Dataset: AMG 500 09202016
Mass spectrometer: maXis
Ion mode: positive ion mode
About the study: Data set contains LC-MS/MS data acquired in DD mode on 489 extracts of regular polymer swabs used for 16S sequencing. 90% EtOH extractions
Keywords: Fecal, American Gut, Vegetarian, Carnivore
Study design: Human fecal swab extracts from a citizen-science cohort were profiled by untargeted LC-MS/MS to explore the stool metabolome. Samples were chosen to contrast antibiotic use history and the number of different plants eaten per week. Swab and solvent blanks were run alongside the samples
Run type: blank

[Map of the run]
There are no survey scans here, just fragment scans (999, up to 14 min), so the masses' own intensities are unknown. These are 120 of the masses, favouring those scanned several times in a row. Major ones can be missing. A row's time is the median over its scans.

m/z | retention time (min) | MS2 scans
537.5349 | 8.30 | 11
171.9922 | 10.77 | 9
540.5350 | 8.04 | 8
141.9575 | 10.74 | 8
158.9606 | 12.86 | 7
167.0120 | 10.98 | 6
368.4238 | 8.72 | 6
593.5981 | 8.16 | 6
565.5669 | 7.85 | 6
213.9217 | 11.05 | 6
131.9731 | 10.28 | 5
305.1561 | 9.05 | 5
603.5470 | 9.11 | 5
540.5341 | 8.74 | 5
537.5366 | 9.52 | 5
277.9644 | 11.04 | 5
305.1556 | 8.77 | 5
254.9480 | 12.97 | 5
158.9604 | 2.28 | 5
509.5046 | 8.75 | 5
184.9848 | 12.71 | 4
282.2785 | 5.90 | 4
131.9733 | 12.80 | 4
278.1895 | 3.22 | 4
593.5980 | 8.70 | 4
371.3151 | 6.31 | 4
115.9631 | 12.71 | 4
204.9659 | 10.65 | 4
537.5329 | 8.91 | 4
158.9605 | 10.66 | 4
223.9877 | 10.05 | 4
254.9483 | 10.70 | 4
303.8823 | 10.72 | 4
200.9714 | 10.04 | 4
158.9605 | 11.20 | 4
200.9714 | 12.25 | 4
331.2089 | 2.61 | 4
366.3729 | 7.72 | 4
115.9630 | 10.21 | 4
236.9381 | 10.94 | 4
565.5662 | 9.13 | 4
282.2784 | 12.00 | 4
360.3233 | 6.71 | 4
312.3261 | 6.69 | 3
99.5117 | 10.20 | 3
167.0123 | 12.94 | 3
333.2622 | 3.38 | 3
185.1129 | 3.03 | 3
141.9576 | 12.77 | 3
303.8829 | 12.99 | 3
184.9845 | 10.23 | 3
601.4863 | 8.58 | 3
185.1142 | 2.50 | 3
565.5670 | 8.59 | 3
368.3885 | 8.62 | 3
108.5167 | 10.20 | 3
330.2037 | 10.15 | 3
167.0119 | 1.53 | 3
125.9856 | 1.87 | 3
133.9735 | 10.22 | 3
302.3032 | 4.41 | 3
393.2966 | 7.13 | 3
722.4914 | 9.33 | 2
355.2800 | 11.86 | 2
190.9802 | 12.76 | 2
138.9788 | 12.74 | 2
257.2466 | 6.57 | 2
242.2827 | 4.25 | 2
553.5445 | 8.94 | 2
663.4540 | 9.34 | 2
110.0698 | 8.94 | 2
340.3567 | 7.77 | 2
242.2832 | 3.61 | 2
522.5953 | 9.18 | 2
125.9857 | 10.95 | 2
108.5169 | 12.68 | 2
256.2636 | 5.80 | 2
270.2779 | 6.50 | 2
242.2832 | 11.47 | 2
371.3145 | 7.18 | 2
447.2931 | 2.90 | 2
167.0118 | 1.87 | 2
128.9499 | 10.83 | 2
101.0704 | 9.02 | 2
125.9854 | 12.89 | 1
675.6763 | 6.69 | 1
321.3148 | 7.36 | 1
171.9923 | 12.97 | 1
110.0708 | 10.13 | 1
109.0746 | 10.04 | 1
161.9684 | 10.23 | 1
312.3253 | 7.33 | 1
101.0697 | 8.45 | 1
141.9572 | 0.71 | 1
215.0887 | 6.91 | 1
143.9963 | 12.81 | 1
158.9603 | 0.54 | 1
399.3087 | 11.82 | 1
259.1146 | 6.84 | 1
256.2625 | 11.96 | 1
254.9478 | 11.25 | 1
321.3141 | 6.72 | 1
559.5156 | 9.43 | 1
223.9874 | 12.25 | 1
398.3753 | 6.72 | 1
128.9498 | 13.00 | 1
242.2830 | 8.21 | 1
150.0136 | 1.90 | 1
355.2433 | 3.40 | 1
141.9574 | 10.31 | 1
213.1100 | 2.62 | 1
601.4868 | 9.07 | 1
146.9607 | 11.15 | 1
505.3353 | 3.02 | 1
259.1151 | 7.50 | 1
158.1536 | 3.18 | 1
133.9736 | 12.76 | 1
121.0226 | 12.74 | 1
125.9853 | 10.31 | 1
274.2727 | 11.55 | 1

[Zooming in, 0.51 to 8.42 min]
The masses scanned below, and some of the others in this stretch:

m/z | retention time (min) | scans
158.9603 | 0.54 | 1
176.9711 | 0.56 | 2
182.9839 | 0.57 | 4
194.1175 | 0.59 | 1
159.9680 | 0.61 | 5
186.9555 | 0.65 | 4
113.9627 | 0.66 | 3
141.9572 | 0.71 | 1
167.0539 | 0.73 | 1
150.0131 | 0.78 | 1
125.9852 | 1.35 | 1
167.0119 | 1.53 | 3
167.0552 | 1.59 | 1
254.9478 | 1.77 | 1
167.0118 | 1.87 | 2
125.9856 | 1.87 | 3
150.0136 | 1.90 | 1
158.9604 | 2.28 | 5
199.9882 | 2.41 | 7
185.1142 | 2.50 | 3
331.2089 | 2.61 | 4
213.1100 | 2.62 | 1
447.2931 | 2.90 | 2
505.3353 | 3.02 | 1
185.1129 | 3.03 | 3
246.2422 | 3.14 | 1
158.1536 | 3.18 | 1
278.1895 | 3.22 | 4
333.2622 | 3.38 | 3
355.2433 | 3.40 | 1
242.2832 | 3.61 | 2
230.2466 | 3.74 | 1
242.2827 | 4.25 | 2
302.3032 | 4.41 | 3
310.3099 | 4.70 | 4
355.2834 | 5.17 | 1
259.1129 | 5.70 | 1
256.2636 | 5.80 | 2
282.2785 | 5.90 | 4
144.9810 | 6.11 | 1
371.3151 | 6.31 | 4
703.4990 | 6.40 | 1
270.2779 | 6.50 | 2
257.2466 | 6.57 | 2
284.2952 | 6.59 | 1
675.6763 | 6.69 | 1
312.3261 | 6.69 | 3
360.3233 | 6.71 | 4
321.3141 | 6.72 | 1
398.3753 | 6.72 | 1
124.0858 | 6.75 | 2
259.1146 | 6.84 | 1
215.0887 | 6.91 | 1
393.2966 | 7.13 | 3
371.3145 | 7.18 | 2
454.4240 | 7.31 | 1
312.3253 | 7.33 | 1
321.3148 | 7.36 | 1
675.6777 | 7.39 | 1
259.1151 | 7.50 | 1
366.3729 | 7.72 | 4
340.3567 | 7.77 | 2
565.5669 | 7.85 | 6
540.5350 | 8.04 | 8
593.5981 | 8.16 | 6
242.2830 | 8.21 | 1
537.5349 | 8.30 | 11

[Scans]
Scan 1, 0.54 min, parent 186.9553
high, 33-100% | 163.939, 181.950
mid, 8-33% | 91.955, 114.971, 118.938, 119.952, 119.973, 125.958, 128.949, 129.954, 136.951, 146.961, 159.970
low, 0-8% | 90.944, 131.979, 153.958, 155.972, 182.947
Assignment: Reads as inorganic or metal-containing ion. (p = 0.80)

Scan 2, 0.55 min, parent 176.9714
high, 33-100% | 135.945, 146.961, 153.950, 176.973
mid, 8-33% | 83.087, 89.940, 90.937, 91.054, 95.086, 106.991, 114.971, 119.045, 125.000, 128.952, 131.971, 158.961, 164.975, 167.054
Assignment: Neutral losses: H2O to 158.961, CH2O to 146.961.

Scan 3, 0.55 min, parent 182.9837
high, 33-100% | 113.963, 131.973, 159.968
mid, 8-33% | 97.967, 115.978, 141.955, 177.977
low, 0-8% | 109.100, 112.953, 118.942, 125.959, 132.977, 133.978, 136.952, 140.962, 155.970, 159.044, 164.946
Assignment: Reads as inorganic or metal-containing ion. (p = 0.80)

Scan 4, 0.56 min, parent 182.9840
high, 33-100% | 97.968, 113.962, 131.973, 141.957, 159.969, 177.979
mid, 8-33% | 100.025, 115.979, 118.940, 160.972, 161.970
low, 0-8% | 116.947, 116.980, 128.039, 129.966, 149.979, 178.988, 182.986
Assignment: Reads as inorganic or metal-containing ion. (p = 0.80)

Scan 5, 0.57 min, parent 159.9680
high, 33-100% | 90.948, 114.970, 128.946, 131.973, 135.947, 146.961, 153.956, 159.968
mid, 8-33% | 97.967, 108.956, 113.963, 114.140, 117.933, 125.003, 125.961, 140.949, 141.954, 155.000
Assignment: Reads as inorganic or metal-containing ion. (p = 0.80)

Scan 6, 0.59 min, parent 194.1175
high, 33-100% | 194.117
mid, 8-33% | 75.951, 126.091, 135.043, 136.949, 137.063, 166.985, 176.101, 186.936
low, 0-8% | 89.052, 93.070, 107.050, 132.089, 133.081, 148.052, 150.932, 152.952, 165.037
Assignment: Ion C11H16NO2+, likely [M+H]+ of C11H15NO2; structure open.

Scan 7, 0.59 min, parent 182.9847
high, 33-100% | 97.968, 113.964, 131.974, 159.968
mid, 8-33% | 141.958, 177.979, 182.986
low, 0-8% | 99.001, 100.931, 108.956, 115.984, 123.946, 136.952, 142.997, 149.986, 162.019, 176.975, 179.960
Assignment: Reads as inorganic or metal-containing ion. (p = 0.80)

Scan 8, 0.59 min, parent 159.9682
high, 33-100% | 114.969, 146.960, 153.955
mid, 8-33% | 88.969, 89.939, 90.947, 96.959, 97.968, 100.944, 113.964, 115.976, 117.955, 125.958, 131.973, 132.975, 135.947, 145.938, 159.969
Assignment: Reads as inorganic or metal-containing ion. (p = 0.80)

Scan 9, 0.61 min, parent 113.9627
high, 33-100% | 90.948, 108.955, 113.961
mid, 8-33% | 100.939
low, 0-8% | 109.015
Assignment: Likely iron adduct ion: FeC2H4NO+. (p = 0.96)

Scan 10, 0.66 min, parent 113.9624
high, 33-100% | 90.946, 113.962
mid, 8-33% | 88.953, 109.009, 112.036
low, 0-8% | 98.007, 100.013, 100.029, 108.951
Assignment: Likely iron adduct ion: FeC2H4NO+. A better scan would help confirm this. (p = 0.94)

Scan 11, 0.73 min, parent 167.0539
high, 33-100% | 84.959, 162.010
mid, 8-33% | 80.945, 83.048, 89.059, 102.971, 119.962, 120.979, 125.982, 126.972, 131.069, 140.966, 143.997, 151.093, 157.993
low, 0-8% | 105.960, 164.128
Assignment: Not annotated.

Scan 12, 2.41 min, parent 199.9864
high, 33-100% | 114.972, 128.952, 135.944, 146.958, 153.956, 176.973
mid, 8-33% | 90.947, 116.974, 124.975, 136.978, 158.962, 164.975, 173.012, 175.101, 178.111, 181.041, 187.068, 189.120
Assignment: Reads as inorganic or metal-containing ion. (p = 0.80)

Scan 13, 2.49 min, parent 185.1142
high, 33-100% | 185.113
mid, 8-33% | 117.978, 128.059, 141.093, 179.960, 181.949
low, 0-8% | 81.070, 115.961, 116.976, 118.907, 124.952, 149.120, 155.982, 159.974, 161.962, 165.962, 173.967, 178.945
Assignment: No confident match or formula.

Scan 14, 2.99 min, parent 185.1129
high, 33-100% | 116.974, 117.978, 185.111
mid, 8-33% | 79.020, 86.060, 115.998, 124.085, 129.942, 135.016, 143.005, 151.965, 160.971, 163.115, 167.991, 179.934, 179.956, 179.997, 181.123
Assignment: No annotation.

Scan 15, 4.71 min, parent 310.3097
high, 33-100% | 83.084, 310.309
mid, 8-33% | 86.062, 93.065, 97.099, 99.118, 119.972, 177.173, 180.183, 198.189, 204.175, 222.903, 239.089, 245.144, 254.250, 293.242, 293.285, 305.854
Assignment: Tentative composition C20H40NO+.

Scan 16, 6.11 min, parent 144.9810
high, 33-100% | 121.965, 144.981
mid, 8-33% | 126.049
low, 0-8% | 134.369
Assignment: Reads as inorganic or metal-containing ion. A better scan would help confirm this. (p = 0.58)

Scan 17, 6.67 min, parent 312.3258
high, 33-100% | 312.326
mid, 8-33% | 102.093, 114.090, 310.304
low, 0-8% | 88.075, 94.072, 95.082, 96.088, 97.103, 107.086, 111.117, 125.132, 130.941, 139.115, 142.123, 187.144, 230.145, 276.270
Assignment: Tentative composition C20H42NO+.

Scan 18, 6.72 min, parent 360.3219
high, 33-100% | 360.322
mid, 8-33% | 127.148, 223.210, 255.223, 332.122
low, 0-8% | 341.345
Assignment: Tentative composition C22H43NNaO+. Another ion of the same compound would help confirm this.

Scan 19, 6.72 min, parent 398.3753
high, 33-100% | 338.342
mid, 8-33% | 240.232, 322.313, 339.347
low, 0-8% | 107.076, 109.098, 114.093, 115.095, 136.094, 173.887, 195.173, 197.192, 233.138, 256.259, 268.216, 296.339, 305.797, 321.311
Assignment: Tentative formulas, best first: C23H48N3O2+, score 0.11.

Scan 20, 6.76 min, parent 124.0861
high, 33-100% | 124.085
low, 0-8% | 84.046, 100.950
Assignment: Tentative composition C6H10N3+. A better scan would help confirm this.

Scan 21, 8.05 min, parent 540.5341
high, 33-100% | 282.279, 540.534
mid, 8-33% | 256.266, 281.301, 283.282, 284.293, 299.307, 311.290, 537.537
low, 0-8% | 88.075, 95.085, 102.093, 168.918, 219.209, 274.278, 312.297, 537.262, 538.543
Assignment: No annotation.

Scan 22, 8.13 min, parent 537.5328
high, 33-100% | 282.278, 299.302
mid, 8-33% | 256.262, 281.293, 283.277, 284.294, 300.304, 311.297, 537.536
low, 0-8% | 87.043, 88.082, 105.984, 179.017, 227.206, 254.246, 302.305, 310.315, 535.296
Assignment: Ion C34H69N2O2+, likely [M+H]+ of C34H68N2O2; structure open. A better scan would help confirm this. (p = 0.71).
Fragment ions:
m/z 254.246 C16H32NO+
m/z 256.262 C16H34NO+
m/z 281.293 C18H37N2+
m/z 282.278 C18H36NO+
m/z 284.294 C18H38NO+
m/z 302.305 C18H40NO2+
m/z 537.536 precursor
Ranked candidates for C34H68N2O2 [M+H]+:
N-[2-(hexadecanoylamino)ethyl]hexadecanamide, CCCCCCCCCCCCCCCC(=O)NCCNC(=O)CCCCCCCCCCCCCCC 0.20
2-hexyl-N-[2-(2-hexyldecanoylamino)ethyl]decanamide, CCCCCCCCC(CCCCCC)C(=O)NCCNC(=O)C(CCCCCC)CCCCCCCC 0.05
not listed 0.75

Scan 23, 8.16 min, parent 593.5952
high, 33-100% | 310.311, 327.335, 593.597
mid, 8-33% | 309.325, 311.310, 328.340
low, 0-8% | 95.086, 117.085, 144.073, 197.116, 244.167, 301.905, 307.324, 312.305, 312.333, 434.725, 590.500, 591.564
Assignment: Tentatively CCCCCCCCCCCCCCCCCC(=O)NCCNC(=O)CCCCCCCCCCCCCCCCC or a related isomer (C38H76N2O2, [M+H]+). (p = 0.52). Class: Fatty Acyls.
Fragment ions:
m/z 309.325 C20H41N2+
m/z 310.311 C20H40NO+
m/z 327.335 C20H43N2O+
m/z 593.597 precursor
Ranked candidates for C38H76N2O2 [M+H]+:
CCCCCCCCCCCCCCCCCC(=O)NCCNC(=O)CCCCCCCCCCCCCCCCC 0.43
not listed 0.57

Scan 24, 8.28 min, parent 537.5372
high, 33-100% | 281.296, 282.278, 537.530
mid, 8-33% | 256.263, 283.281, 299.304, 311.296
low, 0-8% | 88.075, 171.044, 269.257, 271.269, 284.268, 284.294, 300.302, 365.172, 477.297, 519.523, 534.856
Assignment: Tentatively N-[2-(hexadecanoylamino)ethyl]hexadecanamide, CCCCCCCCCCCCCCCC(=O)NCCNC(=O)CCCCCCCCCCCCCCC or a related isomer (C34H68N2O2, [M+H]+). (p = 0.64). Class: Fatty Acyls.
Fragment ions:
m/z 256.263 C16H34NO+
m/z 281.296 C18H37N2+
m/z 282.278 C18H36NO+
m/z 299.304 C18H39N2O+
m/z 311.296 C20H39O2+
m/z 537.530 precursor

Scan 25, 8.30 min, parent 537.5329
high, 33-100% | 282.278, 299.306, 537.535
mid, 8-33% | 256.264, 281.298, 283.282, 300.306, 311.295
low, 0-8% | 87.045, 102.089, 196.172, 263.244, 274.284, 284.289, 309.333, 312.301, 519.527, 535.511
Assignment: Ion C34H69N2O2+, likely [M+H]+ of C34H68N2O2; structure open. A better scan would help confirm this. (p = 0.74).
Fragment ions:
m/z 256.264 C16H34NO+
m/z 282.278 C18H36NO+
m/z 299.306 C18H39N2O+
m/z 311.295 C20H39O2+
m/z 519.527 C34H67N2O+ loss of H2O
m/z 537.535 precursor
Ranked candidates for C34H68N2O2 [M+H]+:
N-[2-(hexadecanoylamino)ethyl]hexadecanamide, CCCCCCCCCCCCCCCC(=O)NCCNC(=O)CCCCCCCCCCCCCCC 0.23
2-hexyl-N-[2-(2-hexyldecanoylamino)ethyl]decanamide, CCCCCCCCC(CCCCCC)C(=O)NCCNC(=O)C(CCCCCC)CCCCCCCC 0.06
not listed 0.71

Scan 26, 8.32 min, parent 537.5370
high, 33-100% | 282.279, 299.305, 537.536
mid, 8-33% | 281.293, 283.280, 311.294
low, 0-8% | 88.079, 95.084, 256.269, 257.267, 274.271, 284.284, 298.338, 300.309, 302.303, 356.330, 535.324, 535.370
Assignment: Ion C34H69N2O2+, likely [M+H]+ of C34H68N2O2; structure open. A better scan would help confirm this. (p = 0.72).
Fragment ions:
m/z 95.084 C7H11+
m/z 282.279 C18H36NO+
m/z 299.305 C18H39N2O+
m/z 311.294 C20H39O2+
m/z 537.536 precursor
Ranked candidates for C34H68N2O2 [M+H]+:
N-[2-(hexadecanoylamino)ethyl]hexadecanamide, CCCCCCCCCCCCCCCC(=O)NCCNC(=O)CCCCCCCCCCCCCCC 0.23
2-hexyl-N-[2-(2-hexyldecanoylamino)ethyl]decanamide, CCCCCCCCC(CCCCCC)C(=O)NCCNC(=O)C(CCCCCC)CCCCCCCC 0.06
not listed 0.71

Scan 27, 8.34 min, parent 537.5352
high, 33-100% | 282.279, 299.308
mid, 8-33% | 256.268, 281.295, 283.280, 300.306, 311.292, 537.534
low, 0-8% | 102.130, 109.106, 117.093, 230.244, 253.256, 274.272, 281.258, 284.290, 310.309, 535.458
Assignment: Ion C34H69N2O2+, likely [M+H]+ of C34H68N2O2; structure open. A better scan would help confirm this. (p = 0.74).
Fragment ions:
m/z 281.295 C18H37N2+
m/z 282.279 C18H36NO+
m/z 537.534 precursor
Ranked candidates for C34H68N2O2 [M+H]+:
N-[2-(hexadecanoylamino)ethyl]hexadecanamide, CCCCCCCCCCCCCCCC(=O)NCCNC(=O)CCCCCCCCCCCCCCC 0.23
2-hexyl-N-[2-(2-hexyldecanoylamino)ethyl]decanamide, CCCCCCCCC(CCCCCC)C(=O)NCCNC(=O)C(CCCCCC)CCCCCCCC 0.06
not listed 0.71

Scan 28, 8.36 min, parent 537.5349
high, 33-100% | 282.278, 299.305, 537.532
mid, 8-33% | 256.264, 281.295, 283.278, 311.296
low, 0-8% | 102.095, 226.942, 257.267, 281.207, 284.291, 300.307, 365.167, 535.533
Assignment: Ion C34H69N2O2+, likely [M+H]+ of C34H68N2O2; structure open. A better scan would help confirm this. (p = 0.73).
Fragment ions:
m/z 256.264 C16H34NO+
m/z 281.295 C18H37N2+
m/z 282.278 C18H36NO+
m/z 299.305 C18H39N2O+
m/z 537.532 precursor
Ranked candidates for C34H68N2O2 [M+H]+:
N-[2-(hexadecanoylamino)ethyl]hexadecanamide, CCCCCCCCCCCCCCCC(=O)NCCNC(=O)CCCCCCCCCCCCCCC 0.23
2-hexyl-N-[2-(2-hexyldecanoylamino)ethyl]decanamide, CCCCCCCCC(CCCCCC)C(=O)NCCNC(=O)C(CCCCCC)CCCCCCCC 0.06
not listed 0.71

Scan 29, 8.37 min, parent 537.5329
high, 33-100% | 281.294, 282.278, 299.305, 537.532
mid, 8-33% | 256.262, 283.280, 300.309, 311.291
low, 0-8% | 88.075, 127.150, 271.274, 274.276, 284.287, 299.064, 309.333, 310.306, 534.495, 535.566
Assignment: Tentatively N-[2-(hexadecanoylamino)ethyl]hexadecanamide, CCCCCCCCCCCCCCCC(=O)NCCNC(=O)CCCCCCCCCCCCCCC or a related isomer (C34H68N2O2, [M+H]+). (p = 0.64).
Fragment ions:
m/z 256.262 C16H34NO+
m/z 281.294 C18H37N2+
m/z 282.278 C18H36NO+
m/z 299.305 C18H39N2O+
m/z 537.532 precursor

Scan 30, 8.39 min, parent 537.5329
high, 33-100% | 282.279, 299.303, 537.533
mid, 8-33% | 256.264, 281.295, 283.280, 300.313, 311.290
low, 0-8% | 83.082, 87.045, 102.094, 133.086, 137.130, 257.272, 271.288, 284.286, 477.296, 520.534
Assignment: Tentatively N-[2-(hexadecanoylamino)ethyl]hexadecanamide, CCCCCCCCCCCCCCCC(=O)NCCNC(=O)CCCCCCCCCCCCCCC or a related isomer (C34H68N2O2, [M+H]+). (p = 0.64). Class: Fatty Acyls.
Fragment ions:
m/z 87.045 C4H7O2+
m/z 256.264 C16H34NO+
m/z 281.295 C18H37N2+
m/z 282.279 C18H36NO+
m/z 299.303 C18H39N2O+
m/z 537.533 precursor

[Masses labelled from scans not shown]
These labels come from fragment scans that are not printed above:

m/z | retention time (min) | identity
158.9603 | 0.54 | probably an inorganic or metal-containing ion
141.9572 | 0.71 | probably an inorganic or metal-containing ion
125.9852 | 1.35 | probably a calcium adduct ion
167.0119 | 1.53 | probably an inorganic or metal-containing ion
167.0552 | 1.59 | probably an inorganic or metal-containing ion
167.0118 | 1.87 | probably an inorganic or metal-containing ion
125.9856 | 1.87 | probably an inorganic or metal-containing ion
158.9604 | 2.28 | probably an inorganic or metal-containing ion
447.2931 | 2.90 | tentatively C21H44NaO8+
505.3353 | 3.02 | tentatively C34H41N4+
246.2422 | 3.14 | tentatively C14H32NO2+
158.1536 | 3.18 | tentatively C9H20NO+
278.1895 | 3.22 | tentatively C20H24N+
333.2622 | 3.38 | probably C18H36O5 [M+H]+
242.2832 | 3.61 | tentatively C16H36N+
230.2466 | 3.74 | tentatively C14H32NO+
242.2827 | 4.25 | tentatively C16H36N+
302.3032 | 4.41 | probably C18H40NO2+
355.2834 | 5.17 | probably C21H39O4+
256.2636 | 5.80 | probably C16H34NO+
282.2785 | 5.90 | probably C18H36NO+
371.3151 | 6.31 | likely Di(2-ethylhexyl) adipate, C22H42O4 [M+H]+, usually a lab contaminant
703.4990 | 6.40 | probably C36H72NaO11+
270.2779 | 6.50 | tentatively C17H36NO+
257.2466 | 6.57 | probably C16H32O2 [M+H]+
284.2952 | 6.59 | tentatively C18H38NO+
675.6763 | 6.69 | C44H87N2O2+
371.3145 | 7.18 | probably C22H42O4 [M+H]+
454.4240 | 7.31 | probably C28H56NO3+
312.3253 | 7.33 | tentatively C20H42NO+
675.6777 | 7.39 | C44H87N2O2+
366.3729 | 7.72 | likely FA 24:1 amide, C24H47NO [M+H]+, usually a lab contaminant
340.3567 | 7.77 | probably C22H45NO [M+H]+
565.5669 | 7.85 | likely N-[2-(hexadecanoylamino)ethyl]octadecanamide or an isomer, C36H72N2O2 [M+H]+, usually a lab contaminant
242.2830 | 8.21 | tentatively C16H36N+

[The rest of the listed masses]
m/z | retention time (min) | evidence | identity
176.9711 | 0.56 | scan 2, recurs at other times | unknown (perhaps background, or a peak's tail)
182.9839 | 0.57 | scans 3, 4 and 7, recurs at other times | probably an inorganic or metal-containing ion (perhaps background, or a peak's tail)
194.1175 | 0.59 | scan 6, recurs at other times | probably C11H15NO2 [M+H]+ (perhaps background, or a peak's tail)
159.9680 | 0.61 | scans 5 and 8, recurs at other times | probably an inorganic or metal-containing ion (perhaps background, or a peak's tail)
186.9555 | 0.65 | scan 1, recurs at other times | probably an inorganic or metal-containing ion (perhaps background, or a peak's tail)
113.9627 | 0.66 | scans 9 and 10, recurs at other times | probably an iron adduct ion (perhaps background, or a peak's tail)
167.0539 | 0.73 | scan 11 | unknown
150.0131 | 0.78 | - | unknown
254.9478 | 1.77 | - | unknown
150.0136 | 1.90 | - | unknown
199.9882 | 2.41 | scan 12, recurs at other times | probably an inorganic or metal-containing ion (perhaps background, or a peak's tail)
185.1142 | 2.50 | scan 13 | unknown
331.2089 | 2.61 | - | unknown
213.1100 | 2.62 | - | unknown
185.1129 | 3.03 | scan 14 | unknown
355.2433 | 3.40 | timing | probably [M+Na]+ of the molecule that gives 333.2622 (C18H36O5)
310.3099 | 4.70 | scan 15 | tentatively C20H40NO+
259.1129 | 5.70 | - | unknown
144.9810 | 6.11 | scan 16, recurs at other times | probably an inorganic or metal-containing ion (perhaps background, or a peak's tail)
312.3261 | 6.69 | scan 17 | tentatively C20H42NO+
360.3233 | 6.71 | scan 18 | tentatively C22H43NNaO+
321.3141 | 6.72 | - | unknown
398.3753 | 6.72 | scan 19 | unknown
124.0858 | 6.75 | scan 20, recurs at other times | tentatively C6H10N3+ (perhaps background, or a peak's tail)
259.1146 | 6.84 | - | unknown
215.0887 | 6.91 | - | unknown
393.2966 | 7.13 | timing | probably [M+Na]+ of the molecule that gives 371.3145 (C22H42O4)
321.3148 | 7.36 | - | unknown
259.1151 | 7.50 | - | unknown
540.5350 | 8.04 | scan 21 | unknown
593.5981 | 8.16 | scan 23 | tentatively CCCCCCCCCCCCCCCCCC(=O)NCCNC(=O)CCCCCCCCCCCCCCCCC or an isomer, C38H76N2O2 [M+H]+, usually a lab contaminant
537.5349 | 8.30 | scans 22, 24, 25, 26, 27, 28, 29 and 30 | tentatively N-[2-(hexadecanoylamino)ethyl]hexadecanamide or an isomer, C34H68N2O2 [M+H]+, usually a lab contaminant

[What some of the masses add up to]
- At 3.38 min, 2 masses probably come from one molecule, C18H36O5: 333.2622 [M+H]+ and 355.2433 [M+Na]+.
- At 7.18 min, 2 masses probably come from one molecule, C22H42O4: 371.3145 [M+H]+ and 393.2966 [M+Na]+.